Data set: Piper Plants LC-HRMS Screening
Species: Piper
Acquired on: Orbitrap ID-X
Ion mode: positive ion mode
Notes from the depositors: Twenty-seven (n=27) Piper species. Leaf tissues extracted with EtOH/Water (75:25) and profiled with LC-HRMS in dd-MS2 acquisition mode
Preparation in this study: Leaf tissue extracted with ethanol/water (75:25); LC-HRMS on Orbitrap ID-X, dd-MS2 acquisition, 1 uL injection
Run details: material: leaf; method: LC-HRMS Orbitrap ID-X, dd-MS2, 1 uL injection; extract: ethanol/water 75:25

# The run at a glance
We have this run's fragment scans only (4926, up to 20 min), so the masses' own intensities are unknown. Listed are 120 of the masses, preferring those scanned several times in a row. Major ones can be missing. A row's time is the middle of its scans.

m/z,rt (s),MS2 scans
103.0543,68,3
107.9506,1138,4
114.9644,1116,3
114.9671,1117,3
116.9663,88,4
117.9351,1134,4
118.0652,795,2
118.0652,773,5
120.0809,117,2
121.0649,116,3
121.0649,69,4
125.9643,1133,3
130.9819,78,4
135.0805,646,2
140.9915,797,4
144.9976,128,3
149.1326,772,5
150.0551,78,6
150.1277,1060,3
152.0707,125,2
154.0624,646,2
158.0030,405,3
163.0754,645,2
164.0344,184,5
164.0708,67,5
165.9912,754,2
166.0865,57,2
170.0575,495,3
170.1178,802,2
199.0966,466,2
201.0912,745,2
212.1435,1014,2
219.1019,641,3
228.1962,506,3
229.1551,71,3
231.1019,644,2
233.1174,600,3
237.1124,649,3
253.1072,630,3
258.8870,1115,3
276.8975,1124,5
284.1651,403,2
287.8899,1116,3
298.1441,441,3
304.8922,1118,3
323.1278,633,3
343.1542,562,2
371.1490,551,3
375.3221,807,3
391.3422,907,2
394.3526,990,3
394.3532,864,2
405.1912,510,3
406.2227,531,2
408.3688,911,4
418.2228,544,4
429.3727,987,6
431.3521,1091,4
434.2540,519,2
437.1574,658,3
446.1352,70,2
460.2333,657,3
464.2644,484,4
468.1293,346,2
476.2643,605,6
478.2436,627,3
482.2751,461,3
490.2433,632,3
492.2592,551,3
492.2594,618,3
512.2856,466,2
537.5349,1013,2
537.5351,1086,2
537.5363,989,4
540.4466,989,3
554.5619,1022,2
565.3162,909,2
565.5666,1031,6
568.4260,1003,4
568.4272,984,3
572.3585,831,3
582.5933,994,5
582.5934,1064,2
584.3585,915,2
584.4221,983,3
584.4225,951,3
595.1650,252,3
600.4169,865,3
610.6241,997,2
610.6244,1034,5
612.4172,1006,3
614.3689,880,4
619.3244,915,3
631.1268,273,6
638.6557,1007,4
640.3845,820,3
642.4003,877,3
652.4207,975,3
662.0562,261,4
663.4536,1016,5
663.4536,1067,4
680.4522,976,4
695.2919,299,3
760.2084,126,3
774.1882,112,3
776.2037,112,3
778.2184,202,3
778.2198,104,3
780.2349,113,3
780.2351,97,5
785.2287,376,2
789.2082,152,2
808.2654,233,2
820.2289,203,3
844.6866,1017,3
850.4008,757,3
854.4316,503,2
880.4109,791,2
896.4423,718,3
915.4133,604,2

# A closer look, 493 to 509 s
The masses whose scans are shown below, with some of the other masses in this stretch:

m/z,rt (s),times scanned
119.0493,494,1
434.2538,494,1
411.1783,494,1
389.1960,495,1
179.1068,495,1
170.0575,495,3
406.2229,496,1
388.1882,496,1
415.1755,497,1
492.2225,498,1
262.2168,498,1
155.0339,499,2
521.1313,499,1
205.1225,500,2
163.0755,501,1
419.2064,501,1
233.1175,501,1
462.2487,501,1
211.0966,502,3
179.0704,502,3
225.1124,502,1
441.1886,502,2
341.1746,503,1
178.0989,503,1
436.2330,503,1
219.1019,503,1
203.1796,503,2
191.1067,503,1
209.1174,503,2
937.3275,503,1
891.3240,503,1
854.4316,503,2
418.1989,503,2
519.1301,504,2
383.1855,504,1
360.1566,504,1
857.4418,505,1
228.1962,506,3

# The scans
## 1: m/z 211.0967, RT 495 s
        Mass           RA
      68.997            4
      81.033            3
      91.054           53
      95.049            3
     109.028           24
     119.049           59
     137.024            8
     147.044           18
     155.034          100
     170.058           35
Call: The ion is C11H15O4+.
Annotated peaks: 170.058 C8H10O4+• | 155.034 C7H7O4+ loss of C4H8 | 147.044 C9H7O2+ | 137.024 C7H5O3+ loss of C4H10O | 119.049 C8H7O+ loss of C3H8O3 | 109.028 C6H5O2+ loss of C5H10O2 | 91.054 C7H7+ loss of C4H8O4

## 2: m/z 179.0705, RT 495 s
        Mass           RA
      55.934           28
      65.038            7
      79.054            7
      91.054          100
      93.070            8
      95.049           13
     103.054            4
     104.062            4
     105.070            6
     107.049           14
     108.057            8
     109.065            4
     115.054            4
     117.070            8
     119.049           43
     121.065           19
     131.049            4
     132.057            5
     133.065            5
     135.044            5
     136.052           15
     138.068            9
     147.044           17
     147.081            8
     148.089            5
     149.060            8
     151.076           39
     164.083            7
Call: The ion is C10H11O3+.
Annotated peaks: 151.076 C9H11O2+ loss of CO | 149.060 C9H9O2+ loss of CH2O | 147.044 C9H7O2+ loss of CH4O | 136.052 C8H8O2+• | 135.044 C8H7O2+ loss of C2H4O | 133.065 C9H9O+ loss of CH2O2 | 121.065 C8H9O+ loss of C2H2O2 | 119.049 C8H7O+ loss of C2H4O2 | 117.070 C9H9+ loss of CH2O3 | 115.054 C9H7+ loss of CH2O2 + H2O | 107.049 C7H7O+ loss of C3H4O2 | 105.070 C8H9+ loss of C2H2O3 | 95.049 C6H7O+ loss of C4H4O2 | 93.070 C7H9+ loss of C3H2O3 | 91.054 C7H7+ loss of C3H4O3 | 79.054 C6H7+ loss of C4H4O3 | 65.038 C5H5+ loss of C5H6O3

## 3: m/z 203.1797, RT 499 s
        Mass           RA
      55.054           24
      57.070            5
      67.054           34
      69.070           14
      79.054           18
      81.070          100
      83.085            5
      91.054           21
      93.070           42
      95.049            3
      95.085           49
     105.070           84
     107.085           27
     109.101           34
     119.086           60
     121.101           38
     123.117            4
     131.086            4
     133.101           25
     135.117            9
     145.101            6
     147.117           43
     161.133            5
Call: The ion is C15H23+.
Annotated peaks: 161.133 C12H17+ loss of C3H6 | 147.117 C11H15+ loss of C4H8 | 145.101 C11H13+ loss of C4H10 | 135.117 C10H15+ loss of C5H8 | 133.101 C10H13+ loss of C5H10 | 121.101 C9H13+ loss of C6H10 | 119.086 C9H11+ loss of C6H12 | 109.101 C8H13+ loss of C7H10 | 107.085 C8H11+ loss of C7H12 | 105.070 C8H9+ loss of C7H14 | 95.085 C7H11+ loss of C8H12 | 93.070 C7H9+ loss of C8H14 | 91.054 C7H7+ loss of C8H16 | 83.085 C6H11+ loss of C9H12 | 81.070 C6H9+ loss of C9H14 | 79.054 C6H7+ loss of C9H16 | 69.070 C5H9+ loss of C10H14 | 67.054 C5H7+ loss of C10H16 | 57.070 C4H9+ loss of C11H14 | 55.054 C4H7+ loss of C11H16

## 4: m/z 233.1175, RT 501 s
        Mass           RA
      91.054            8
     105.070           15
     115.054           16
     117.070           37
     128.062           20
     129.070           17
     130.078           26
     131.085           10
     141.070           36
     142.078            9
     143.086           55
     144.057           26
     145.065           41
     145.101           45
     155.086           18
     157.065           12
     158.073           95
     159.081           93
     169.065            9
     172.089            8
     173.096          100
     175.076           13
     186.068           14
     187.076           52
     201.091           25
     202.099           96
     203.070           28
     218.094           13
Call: The ion is C14H17O3+.
Annotated peaks: 218.094 C13H14O3+• | 203.070 C12H11O3+ loss of C2H6 | 202.099 C13H14O2+• | 201.091 C13H13O2+ loss of CH4O | 187.076 C12H11O2+ loss of C2H6O | 186.068 C12H10O2+• | 175.076 C11H11O2+ loss of C3H6O | 173.096 C12H13O+ loss of C2H4O2 | 169.065 C12H9O+ | 159.081 C11H11O+ loss of C3H6O2 | 158.073 C11H10O+• | 157.065 C11H9O+ loss of C3H8O2 | 155.086 C12H11+ loss of C2H6O3 | 145.101 C11H13+ loss of C3H4O3 | 145.065 C10H9O+ loss of C4H8O2 | 144.057 C10H8O+• | 143.086 C11H11+ loss of C3H6O3 | 141.070 C11H9+ loss of C3H8O3 | 131.085 C10H11+ loss of C4H6O3 | 130.078 C10H10+• | 129.070 C10H9+ loss of C4H8O3 | 128.062 C10H8+• | 117.070 C9H9+ loss of C5H8O3 | 115.054 C9H7+ loss of C5H10O3 | 105.070 C8H9+ loss of C6H8O3 | 91.054 C7H7+ loss of C7H10O3

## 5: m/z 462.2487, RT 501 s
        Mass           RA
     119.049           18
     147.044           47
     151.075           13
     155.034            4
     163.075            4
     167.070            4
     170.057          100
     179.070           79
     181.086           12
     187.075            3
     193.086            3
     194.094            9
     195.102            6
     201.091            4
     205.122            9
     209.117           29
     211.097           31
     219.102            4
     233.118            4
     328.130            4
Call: Tentative composition C25H36NO7+.
Annotated peaks: 233.118 C14H17O3+ | 211.097 C11H15O4+ | 209.117 C12H17O3+ | 205.122 C13H17O2+ | 195.102 C11H15O3+ | 181.086 C10H13O3+ | 179.070 C10H11O3+ | 170.057 C8H10O4+• | 155.034 C7H7O4+ | 151.075 C9H11O2+ | 147.044 C9H7O2+ | 119.049 C8H7O+

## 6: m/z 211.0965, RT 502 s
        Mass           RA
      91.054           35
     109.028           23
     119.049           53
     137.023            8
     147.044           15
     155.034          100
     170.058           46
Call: The ion is C11H15O4+.
Annotated peaks: 170.058 C8H10O4+• | 155.034 C7H7O4+ loss of C4H8 | 147.044 C9H7O2+ | 137.023 C7H5O3+ loss of C4H10O | 119.049 C8H7O+ loss of C3H8O3 | 109.028 C6H5O2+ loss of C5H10O2 | 91.054 C7H7+ loss of C4H8O4

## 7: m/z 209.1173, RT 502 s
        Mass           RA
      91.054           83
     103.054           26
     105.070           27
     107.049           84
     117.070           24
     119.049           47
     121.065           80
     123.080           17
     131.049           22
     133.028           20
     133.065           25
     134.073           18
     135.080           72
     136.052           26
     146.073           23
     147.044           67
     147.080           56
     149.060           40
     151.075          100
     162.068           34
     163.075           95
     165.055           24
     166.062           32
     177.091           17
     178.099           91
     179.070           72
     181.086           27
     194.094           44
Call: The ion is C12H17O3+.
Annotated peaks: 194.094 C11H14O3+• | 181.086 C10H13O3+ loss of C2H4 | 179.070 C10H11O3+ loss of C2H6 | 178.099 C11H14O2+• | 177.091 C11H13O2+ loss of CH4O | 166.062 C9H10O3+• | 165.055 C9H9O3+ loss of C3H8 | 163.075 C10H11O2+ loss of C2H6O | 162.068 C10H10O2+• | 151.075 C9H11O2+ loss of C3H6O | 149.060 C9H9O2+ loss of C3H8O | 147.080 C10H11O+ loss of C2H6O2 | 147.044 C9H7O2+ | 146.073 C10H10O+• | 136.052 C8H8O2+• | 135.080 C9H11O+ loss of C3H6O2 | 134.073 C9H10O+• | 133.065 C9H9O+ loss of C3H8O2 | 131.049 C9H7O+ | 123.080 C8H11O+ loss of C4H6O2 | 121.065 C8H9O+ loss of C4H8O2 | 119.049 C8H7O+ loss of C4H10O2 | 117.070 C9H9+ loss of C3H8O3 | 107.049 C7H7O+ loss of C5H10O2 | 105.070 C8H9+ loss of C4H8O3 | 103.054 C8H7+ loss of C4H10O3 | 91.054 C7H7+ loss of C5H10O3

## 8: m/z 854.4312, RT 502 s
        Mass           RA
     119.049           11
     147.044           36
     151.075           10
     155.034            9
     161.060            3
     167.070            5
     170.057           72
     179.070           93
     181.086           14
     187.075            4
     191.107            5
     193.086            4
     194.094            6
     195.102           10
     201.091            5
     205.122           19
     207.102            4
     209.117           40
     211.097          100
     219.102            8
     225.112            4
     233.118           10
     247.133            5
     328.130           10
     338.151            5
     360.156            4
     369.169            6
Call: Likely formula C23H30O7 ([2M+NH4]+, ion C46H64NO14+). Another ion of the same compound would help confirm this.
Annotated peaks: 369.169 C22H25O5+ | 328.130 C19H20O5+• | 247.133 C15H19O3+ | 233.118 C14H17O3+ | 225.112 C12H17O4+ | 219.102 C13H15O3+ | 211.097 C11H15O4+ | 209.117 C12H17O3+ | 205.122 C13H17O2+ | 201.091 C13H13O2+ | 195.102 C11H15O3+ | 191.107 C12H15O2+ | 181.086 C10H13O3+ | 179.070 C10H11O3+ | 170.057 C8H10O4+• | 167.070 C9H11O3+ | 155.034 C7H7O4+ | 151.075 C9H11O2+ | 147.044 C9H7O2+ | 119.049 C8H7O+

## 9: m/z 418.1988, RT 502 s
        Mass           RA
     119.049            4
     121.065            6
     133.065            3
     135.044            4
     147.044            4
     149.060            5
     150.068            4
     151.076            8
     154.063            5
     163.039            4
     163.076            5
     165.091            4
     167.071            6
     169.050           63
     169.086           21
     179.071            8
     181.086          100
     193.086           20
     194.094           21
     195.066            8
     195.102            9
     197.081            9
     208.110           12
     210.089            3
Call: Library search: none. Formula candidates: C19H33NO7P+, score 0.42. Low-mass fragments fit 169.086 C9H13O3+, 169.050 C8H9O4+, 167.071 C9H11O3+, 151.076 C9H11O2+, 121.065 C8H9O+.

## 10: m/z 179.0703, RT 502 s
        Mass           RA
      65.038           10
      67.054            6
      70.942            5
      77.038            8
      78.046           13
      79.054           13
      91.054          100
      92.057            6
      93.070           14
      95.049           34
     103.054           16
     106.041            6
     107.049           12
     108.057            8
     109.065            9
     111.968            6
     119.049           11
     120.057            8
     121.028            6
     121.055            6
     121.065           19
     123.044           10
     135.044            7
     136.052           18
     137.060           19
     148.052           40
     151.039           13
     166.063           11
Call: The ion is C10H11O3+. May be an in-source fragment.
Annotated peaks: 166.063 C9H10O3+• | 151.039 C8H7O3+ loss of C2H4 | 148.052 C9H8O2+• | 137.060 C8H9O2+ loss of C2H2O | 136.052 C8H8O2+• | 135.044 C8H7O2+ loss of C2H4O | 123.044 C7H7O2+ loss of C3H4O | 121.065 C8H9O+ loss of C2H2O2 | 121.028 C7H5O2+ loss of C3H6O | 119.049 C8H7O+ loss of C2H4O2 | 109.065 C7H9O+ loss of C3H2O2 | 107.049 C7H7O+ loss of C3H4O2 | 103.054 C8H7+ loss of C2H4O3 | 95.049 C6H7O+ loss of C4H4O2 | 93.070 C7H9+ loss of C3H2O3 | 91.054 C7H7+ loss of C3H4O3 | 79.054 C6H7+ loss of C4H4O3 | 78.046 C6H6+• | 77.038 C6H5+ loss of C4H6O3 | 67.054 C5H7+ loss of C5H4O3 | 65.038 C5H5+ loss of C5H6O3

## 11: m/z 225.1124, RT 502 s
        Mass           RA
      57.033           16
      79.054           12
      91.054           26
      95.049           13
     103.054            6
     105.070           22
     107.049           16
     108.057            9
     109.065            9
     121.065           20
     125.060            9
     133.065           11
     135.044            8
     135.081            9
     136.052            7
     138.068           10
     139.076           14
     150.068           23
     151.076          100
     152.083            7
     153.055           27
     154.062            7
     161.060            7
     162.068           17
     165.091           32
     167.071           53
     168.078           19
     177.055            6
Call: The ion is C12H17O4+.
Annotated peaks: 177.055 C10H9O3+ | 168.078 C9H12O3+• | 167.071 C9H11O3+ loss of C3H6O | 165.091 C10H13O2+ loss of C2H4O2 | 162.068 C10H10O2+• | 161.060 C10H9O2+ | 153.055 C8H9O3+ loss of C4H8O | 151.076 C9H11O2+ loss of C3H6O2 | 150.068 C9H10O2+• | 139.076 C8H11O2+ loss of C4H6O2 | 135.081 C9H11O+ loss of C3H6O3 | 135.044 C8H7O2+ loss of C4H10O2 | 133.065 C9H9O+ loss of C3H8O3 | 125.060 C7H9O2+ loss of C5H8O2 | 121.065 C8H9O+ loss of C4H8O3 | 109.065 C7H9O+ loss of C5H8O3 | 107.049 C7H7O+ loss of C5H10O3 | 105.070 C8H9+ loss of C4H8O4 | 103.054 C8H7+ loss of C4H10O4 | 95.049 C6H7O+ loss of C6H10O3 | 91.054 C7H7+ loss of C5H10O4 | 79.054 C6H7+ loss of C6H10O4 | 57.033 C3H5O+ loss of C9H12O3

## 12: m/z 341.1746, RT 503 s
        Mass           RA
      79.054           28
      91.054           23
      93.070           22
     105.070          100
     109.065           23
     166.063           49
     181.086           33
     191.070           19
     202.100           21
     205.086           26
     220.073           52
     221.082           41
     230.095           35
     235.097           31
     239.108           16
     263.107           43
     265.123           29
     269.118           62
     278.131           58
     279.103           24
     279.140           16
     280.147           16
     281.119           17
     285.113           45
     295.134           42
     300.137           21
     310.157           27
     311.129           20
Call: Tentative composition C21H25O4+.
Annotated peaks: 263.107 C18H15O2+ | 235.097 C13H15O4+ loss of C8H10 | 221.082 C12H13O4+ loss of C9H12 | 220.073 C12H12O4+• | 205.086 C12H13O3+ loss of C9H12O | 202.100 C13H14O2+• | 191.070 C11H11O3+ loss of C10H14O | 181.086 C10H13O3+ loss of C11H12O | 166.063 C9H10O3+• | 109.065 C7H9O+ | 105.070 C8H9+ | 93.070 C7H9+ | 91.054 C7H7+ | 79.054 C6H7+

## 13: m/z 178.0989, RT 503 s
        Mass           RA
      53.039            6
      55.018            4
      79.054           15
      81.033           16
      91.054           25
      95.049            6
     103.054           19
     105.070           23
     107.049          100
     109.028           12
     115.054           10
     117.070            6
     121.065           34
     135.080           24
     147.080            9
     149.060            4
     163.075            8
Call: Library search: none. Formula candidates: C7H17NO2P+, score 0.27. Low-mass fragments fit 135.080 C9H11O+, 121.065 C8H9O+, 117.070 C9H9+, 109.028 C6H5O2+, 107.049 C7H7O+, 105.070 C8H9+, 103.054 C8H7+, 95.049 C6H7O+, 91.054 C7H7+, 81.033 C5H5O+, 79.054 C6H7+, 53.039 C4H5+.

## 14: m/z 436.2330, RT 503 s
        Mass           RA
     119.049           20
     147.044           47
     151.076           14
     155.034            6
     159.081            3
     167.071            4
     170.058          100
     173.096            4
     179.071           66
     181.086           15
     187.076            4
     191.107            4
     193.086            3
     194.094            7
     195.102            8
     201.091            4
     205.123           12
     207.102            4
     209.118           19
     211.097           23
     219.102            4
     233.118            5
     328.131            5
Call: Appears at about the same time as scan 8, and together they fit one molecule, C23H30O7, as [2M+NH4]+ there and [M+NH4]+ here. That would make the ion C23H34NO7+.
Annotated peaks: 233.118 C14H17O3+ | 219.102 C13H15O3+ | 211.097 C11H15O4+ | 209.118 C12H17O3+ | 205.123 C13H17O2+ | 201.091 C13H13O2+ | 195.102 C11H15O3+ | 181.086 C10H13O3+ | 179.071 C10H11O3+ | 170.058 C8H10O4+• | 167.071 C9H11O3+ | 155.034 C7H7O4+ | 151.076 C9H11O2+ | 147.044 C9H7O2+ | 119.049 C8H7O+
Possible structures for C23H30O7 [M+NH4]+ (probability): COc1cc(CC(C)Oc2c(OC)cc(C=CCO)cc2OC)cc(OC)c1OC: 0.20 | none of these: 0.80

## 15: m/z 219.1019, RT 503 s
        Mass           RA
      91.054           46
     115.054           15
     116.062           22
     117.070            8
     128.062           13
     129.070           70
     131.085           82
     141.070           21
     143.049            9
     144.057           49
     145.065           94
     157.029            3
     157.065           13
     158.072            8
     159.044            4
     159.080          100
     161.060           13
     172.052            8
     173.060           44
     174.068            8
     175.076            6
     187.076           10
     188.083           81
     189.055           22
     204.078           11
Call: The ion is C13H15O3+.
Annotated peaks: 204.078 C12H12O3+• | 189.055 C11H9O3+ loss of C2H6 | 188.083 C12H12O2+• | 187.076 C12H11O2+ loss of CH4O | 175.076 C11H11O2+ loss of C2H4O | 173.060 C11H9O2+ loss of C2H6O | 161.060 C10H9O2+ loss of C3H6O | 159.080 C11H11O+ loss of C2H4O2 | 157.065 C11H9O+ loss of C2H6O2 | 145.065 C10H9O+ loss of C3H6O2 | 144.057 C10H8O+• | 143.049 C10H7O+ loss of C3H8O2 | 141.070 C11H9+ loss of C2H6O3 | 131.085 C10H11+ loss of C3H4O3 | 129.070 C10H9+ loss of C3H6O3 | 128.062 C10H8+• | 117.070 C9H9+ loss of C4H6O3 | 116.062 C9H8+• | 115.054 C9H7+ loss of C4H8O3 | 91.054 C7H7+ loss of C6H8O3

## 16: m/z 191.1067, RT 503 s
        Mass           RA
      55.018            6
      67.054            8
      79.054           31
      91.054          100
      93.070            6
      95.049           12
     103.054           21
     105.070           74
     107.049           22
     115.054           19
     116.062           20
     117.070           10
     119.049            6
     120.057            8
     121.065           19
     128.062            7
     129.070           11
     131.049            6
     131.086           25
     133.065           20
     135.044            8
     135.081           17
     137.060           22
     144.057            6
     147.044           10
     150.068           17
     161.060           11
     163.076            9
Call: The ion is C12H15O2+.
Annotated peaks: 163.076 C10H11O2+ loss of C2H4 | 161.060 C10H9O2+ loss of C2H6 | 150.068 C9H10O2+• | 147.044 C9H7O2+ loss of C3H8 | 137.060 C8H9O2+ loss of C4H6 | 135.081 C9H11O+ loss of C3H4O | 135.044 C8H7O2+ loss of C4H8 | 133.065 C9H9O+ loss of C3H6O | 131.086 C10H11+ loss of C2H4O2 | 131.049 C9H7O+ loss of C3H8O | 129.070 C10H9+ loss of C2H6O2 | 121.065 C8H9O+ loss of C4H6O | 119.049 C8H7O+ loss of C4H8O | 117.070 C9H9+ loss of C3H6O2 | 116.062 C9H8+• | 115.054 C9H7+ loss of C3H8O2 | 107.049 C7H7O+ loss of C5H8O | 105.070 C8H9+ loss of C4H6O2 | 103.054 C8H7+ loss of C4H8O2 | 95.049 C6H7O+ loss of C6H8O | 93.070 C7H9+ loss of C5H6O2 | 91.054 C7H7+ loss of C5H8O2 | 79.054 C6H7+ loss of C6H8O2 | 67.054 C5H7+ loss of C7H8O2 | 55.018 C3H3O+ loss of C9H12O

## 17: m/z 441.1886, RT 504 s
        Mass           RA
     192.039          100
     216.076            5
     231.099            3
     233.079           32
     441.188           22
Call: Likely formula C23H30O7 ([M+Na]+, ion C23H30NaO7+). Another ion of the same compound would help confirm this.
Annotated peaks: 441.188 C23H30NaO7+ (precursor) | 233.079 C11H14NaO4+ | 192.039 C8H9NaO4+•

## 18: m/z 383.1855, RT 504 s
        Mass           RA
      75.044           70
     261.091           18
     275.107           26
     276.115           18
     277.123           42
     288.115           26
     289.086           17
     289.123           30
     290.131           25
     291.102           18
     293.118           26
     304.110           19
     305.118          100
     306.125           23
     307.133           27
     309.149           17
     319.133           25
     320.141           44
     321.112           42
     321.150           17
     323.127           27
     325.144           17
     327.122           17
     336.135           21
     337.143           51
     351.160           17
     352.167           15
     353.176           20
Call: Tentative composition C23H27O5+.
Annotated peaks: 352.167 C22H24O4+• | 351.160 C22H23O4+ loss of CH4O | 337.143 C21H21O4+ loss of C2H6O | 336.135 C21H20O4+• | 327.122 C19H19O5+ loss of C4H8 | 325.144 C20H21O4+ loss of C3H6O | 323.127 C20H19O4+ loss of C3H8O | 321.112 C20H17O4+ | 320.141 C21H20O3+• | 319.133 C21H19O3+ | 309.149 C20H21O3+ loss of C3H6O2 | 307.133 C20H19O3+ loss of C3H8O2 | 306.125 C20H18O3+• | 305.118 C20H17O3+ | 304.110 C20H16O3+• | 293.118 C19H17O3+ loss of C4H10O2 | 290.131 C20H18O2+• | 289.123 C20H17O2+ | 288.115 C20H16O2+• | 277.123 C19H17O2+ loss of C4H10O3 | 276.115 C19H16O2+• | 75.044 C3H7O2+

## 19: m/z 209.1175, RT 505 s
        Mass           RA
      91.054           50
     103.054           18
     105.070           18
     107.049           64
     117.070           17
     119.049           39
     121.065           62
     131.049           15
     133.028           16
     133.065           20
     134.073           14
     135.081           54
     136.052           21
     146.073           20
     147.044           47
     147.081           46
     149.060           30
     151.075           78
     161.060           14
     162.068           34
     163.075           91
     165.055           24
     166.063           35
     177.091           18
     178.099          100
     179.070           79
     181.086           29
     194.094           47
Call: The ion is C12H17O3+.
Annotated peaks: 194.094 C11H14O3+• | 181.086 C10H13O3+ loss of C2H4 | 179.070 C10H11O3+ loss of C2H6 | 178.099 C11H14O2+• | 177.091 C11H13O2+ loss of CH4O | 166.063 C9H10O3+• | 165.055 C9H9O3+ loss of C3H8 | 163.075 C10H11O2+ loss of C2H6O | 162.068 C10H10O2+• | 161.060 C10H9O2+ | 151.075 C9H11O2+ loss of C3H6O | 149.060 C9H9O2+ loss of C3H8O | 147.081 C10H11O+ loss of C2H6O2 | 147.044 C9H7O2+ | 146.073 C10H10O+• | 136.052 C8H8O2+• | 135.081 C9H11O+ loss of C3H6O2 | 134.073 C9H10O+• | 133.065 C9H9O+ loss of C3H8O2 | 131.049 C9H7O+ | 121.065 C8H9O+ loss of C4H8O2 | 119.049 C8H7O+ loss of C4H10O2 | 117.070 C9H9+ loss of C3H8O3 | 107.049 C7H7O+ loss of C5H10O2 | 105.070 C8H9+ loss of C4H8O3 | 103.054 C8H7+ loss of C4H10O3 | 91.054 C7H7+ loss of C5H10O3

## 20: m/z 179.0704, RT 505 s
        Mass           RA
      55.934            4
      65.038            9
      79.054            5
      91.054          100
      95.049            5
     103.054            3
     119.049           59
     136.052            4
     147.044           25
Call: The ion is C10H11O3+. May be an in-source fragment.
Annotated peaks: 147.044 C9H7O2+ loss of CH4O | 119.049 C8H7O+ loss of C2H4O2 | 95.049 C6H7O+ loss of C4H4O2 | 91.054 C7H7+ loss of C3H4O3 | 79.054 C6H7+ loss of C4H4O3 | 65.038 C5H5+ loss of C5H6O3

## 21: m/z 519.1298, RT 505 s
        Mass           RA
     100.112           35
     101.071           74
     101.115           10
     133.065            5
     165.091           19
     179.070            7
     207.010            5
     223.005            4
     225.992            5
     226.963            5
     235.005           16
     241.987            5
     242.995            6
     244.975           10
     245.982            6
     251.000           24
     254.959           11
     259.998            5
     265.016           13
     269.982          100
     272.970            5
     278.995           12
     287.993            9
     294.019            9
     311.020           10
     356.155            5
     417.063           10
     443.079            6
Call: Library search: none. Formula: undetermined. Low-mass fragments fit 101.071 C4H9N2O+, 100.112 C6H14N+.

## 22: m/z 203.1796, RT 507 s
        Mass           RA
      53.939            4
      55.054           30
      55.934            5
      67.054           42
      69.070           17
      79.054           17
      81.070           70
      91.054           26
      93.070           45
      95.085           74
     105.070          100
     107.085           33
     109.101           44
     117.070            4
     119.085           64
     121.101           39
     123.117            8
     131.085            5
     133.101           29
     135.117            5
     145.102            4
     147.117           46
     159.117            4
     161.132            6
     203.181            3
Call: The ion is C15H23+.
Annotated peaks: 203.181 C15H23+ (precursor) | 161.132 C12H17+ loss of C3H6 | 147.117 C11H15+ loss of C4H8 | 135.117 C10H15+ loss of C5H8 | 133.101 C10H13+ loss of C5H10 | 131.085 C10H11+ loss of C5H12 | 123.117 C9H15+ loss of C6H8 | 121.101 C9H13+ loss of C6H10 | 119.085 C9H11+ loss of C6H12 | 117.070 C9H9+ loss of C6H14 | 109.101 C8H13+ loss of C7H10 | 107.085 C8H11+ loss of C7H12 | 105.070 C8H9+ loss of C7H14 | 95.085 C7H11+ loss of C8H12 | 93.070 C7H9+ loss of C8H14 | 91.054 C7H7+ loss of C8H16 | 81.070 C6H9+ loss of C9H14 | 79.054 C6H7+ loss of C9H16 | 69.070 C5H9+ loss of C10H14 | 67.054 C5H7+ loss of C10H16 | 55.054 C4H7+ loss of C11H16

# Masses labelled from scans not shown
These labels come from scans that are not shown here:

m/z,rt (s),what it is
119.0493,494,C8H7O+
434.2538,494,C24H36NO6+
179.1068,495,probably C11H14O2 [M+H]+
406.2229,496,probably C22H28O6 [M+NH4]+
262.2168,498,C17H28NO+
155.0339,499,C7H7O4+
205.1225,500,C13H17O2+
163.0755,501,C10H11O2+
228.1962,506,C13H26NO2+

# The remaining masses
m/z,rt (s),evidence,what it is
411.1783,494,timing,probably [M+Na]+ of the molecule that gives 406.2229 (C22H28O6)
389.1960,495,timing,probably [M+H]+ of the molecule that gives 406.2229 (C22H28O6)
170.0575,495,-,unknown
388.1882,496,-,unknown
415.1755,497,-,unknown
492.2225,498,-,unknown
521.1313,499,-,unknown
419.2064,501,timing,probably [M+H]+ of the molecule that gives 436.2330 (C23H30O7)
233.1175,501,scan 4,C14H17O3+
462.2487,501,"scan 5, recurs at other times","tentatively C25H36NO7+ (perhaps background, or a peak's tail)"
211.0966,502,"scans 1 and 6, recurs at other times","C11H15O4+ (perhaps background, or a peak's tail)"
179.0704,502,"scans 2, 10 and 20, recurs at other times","C10H11O3+ (perhaps background, or a peak's tail)"
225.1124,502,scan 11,C12H17O4+
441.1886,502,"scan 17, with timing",probably [M+Na]+ of the molecule that gives 436.2330 (C23H30O7)
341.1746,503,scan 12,tentatively C21H25O4+
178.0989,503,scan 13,unknown
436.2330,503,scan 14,probably C23H30O7 [M+NH4]+
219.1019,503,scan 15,C13H15O3+
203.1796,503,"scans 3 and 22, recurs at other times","C15H23+ (perhaps background, or a peak's tail)"
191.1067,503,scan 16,C12H15O2+
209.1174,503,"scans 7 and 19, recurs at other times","C12H17O3+ (perhaps background, or a peak's tail)"
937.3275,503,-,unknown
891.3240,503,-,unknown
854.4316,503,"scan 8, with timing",probably [2M+NH4]+ of the molecule that gives 436.2330 (C23H30O7)
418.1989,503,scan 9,unknown
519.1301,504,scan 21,unknown
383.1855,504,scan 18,tentatively C23H27O5+
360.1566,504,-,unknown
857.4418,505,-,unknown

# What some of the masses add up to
- At 496 s, 3 masses probably come from one molecule, C22H28O6: 406.2229 [M+NH4]+, 389.1960 [M+H]+ and 411.1783 [M+Na]+.
- At 503 s, 4 masses probably come from one molecule, C23H30O7: 436.2330 [M+NH4]+, 419.2064 [M+H]+, 441.1886 [M+Na]+ and 854.4316 [2M+NH4]+.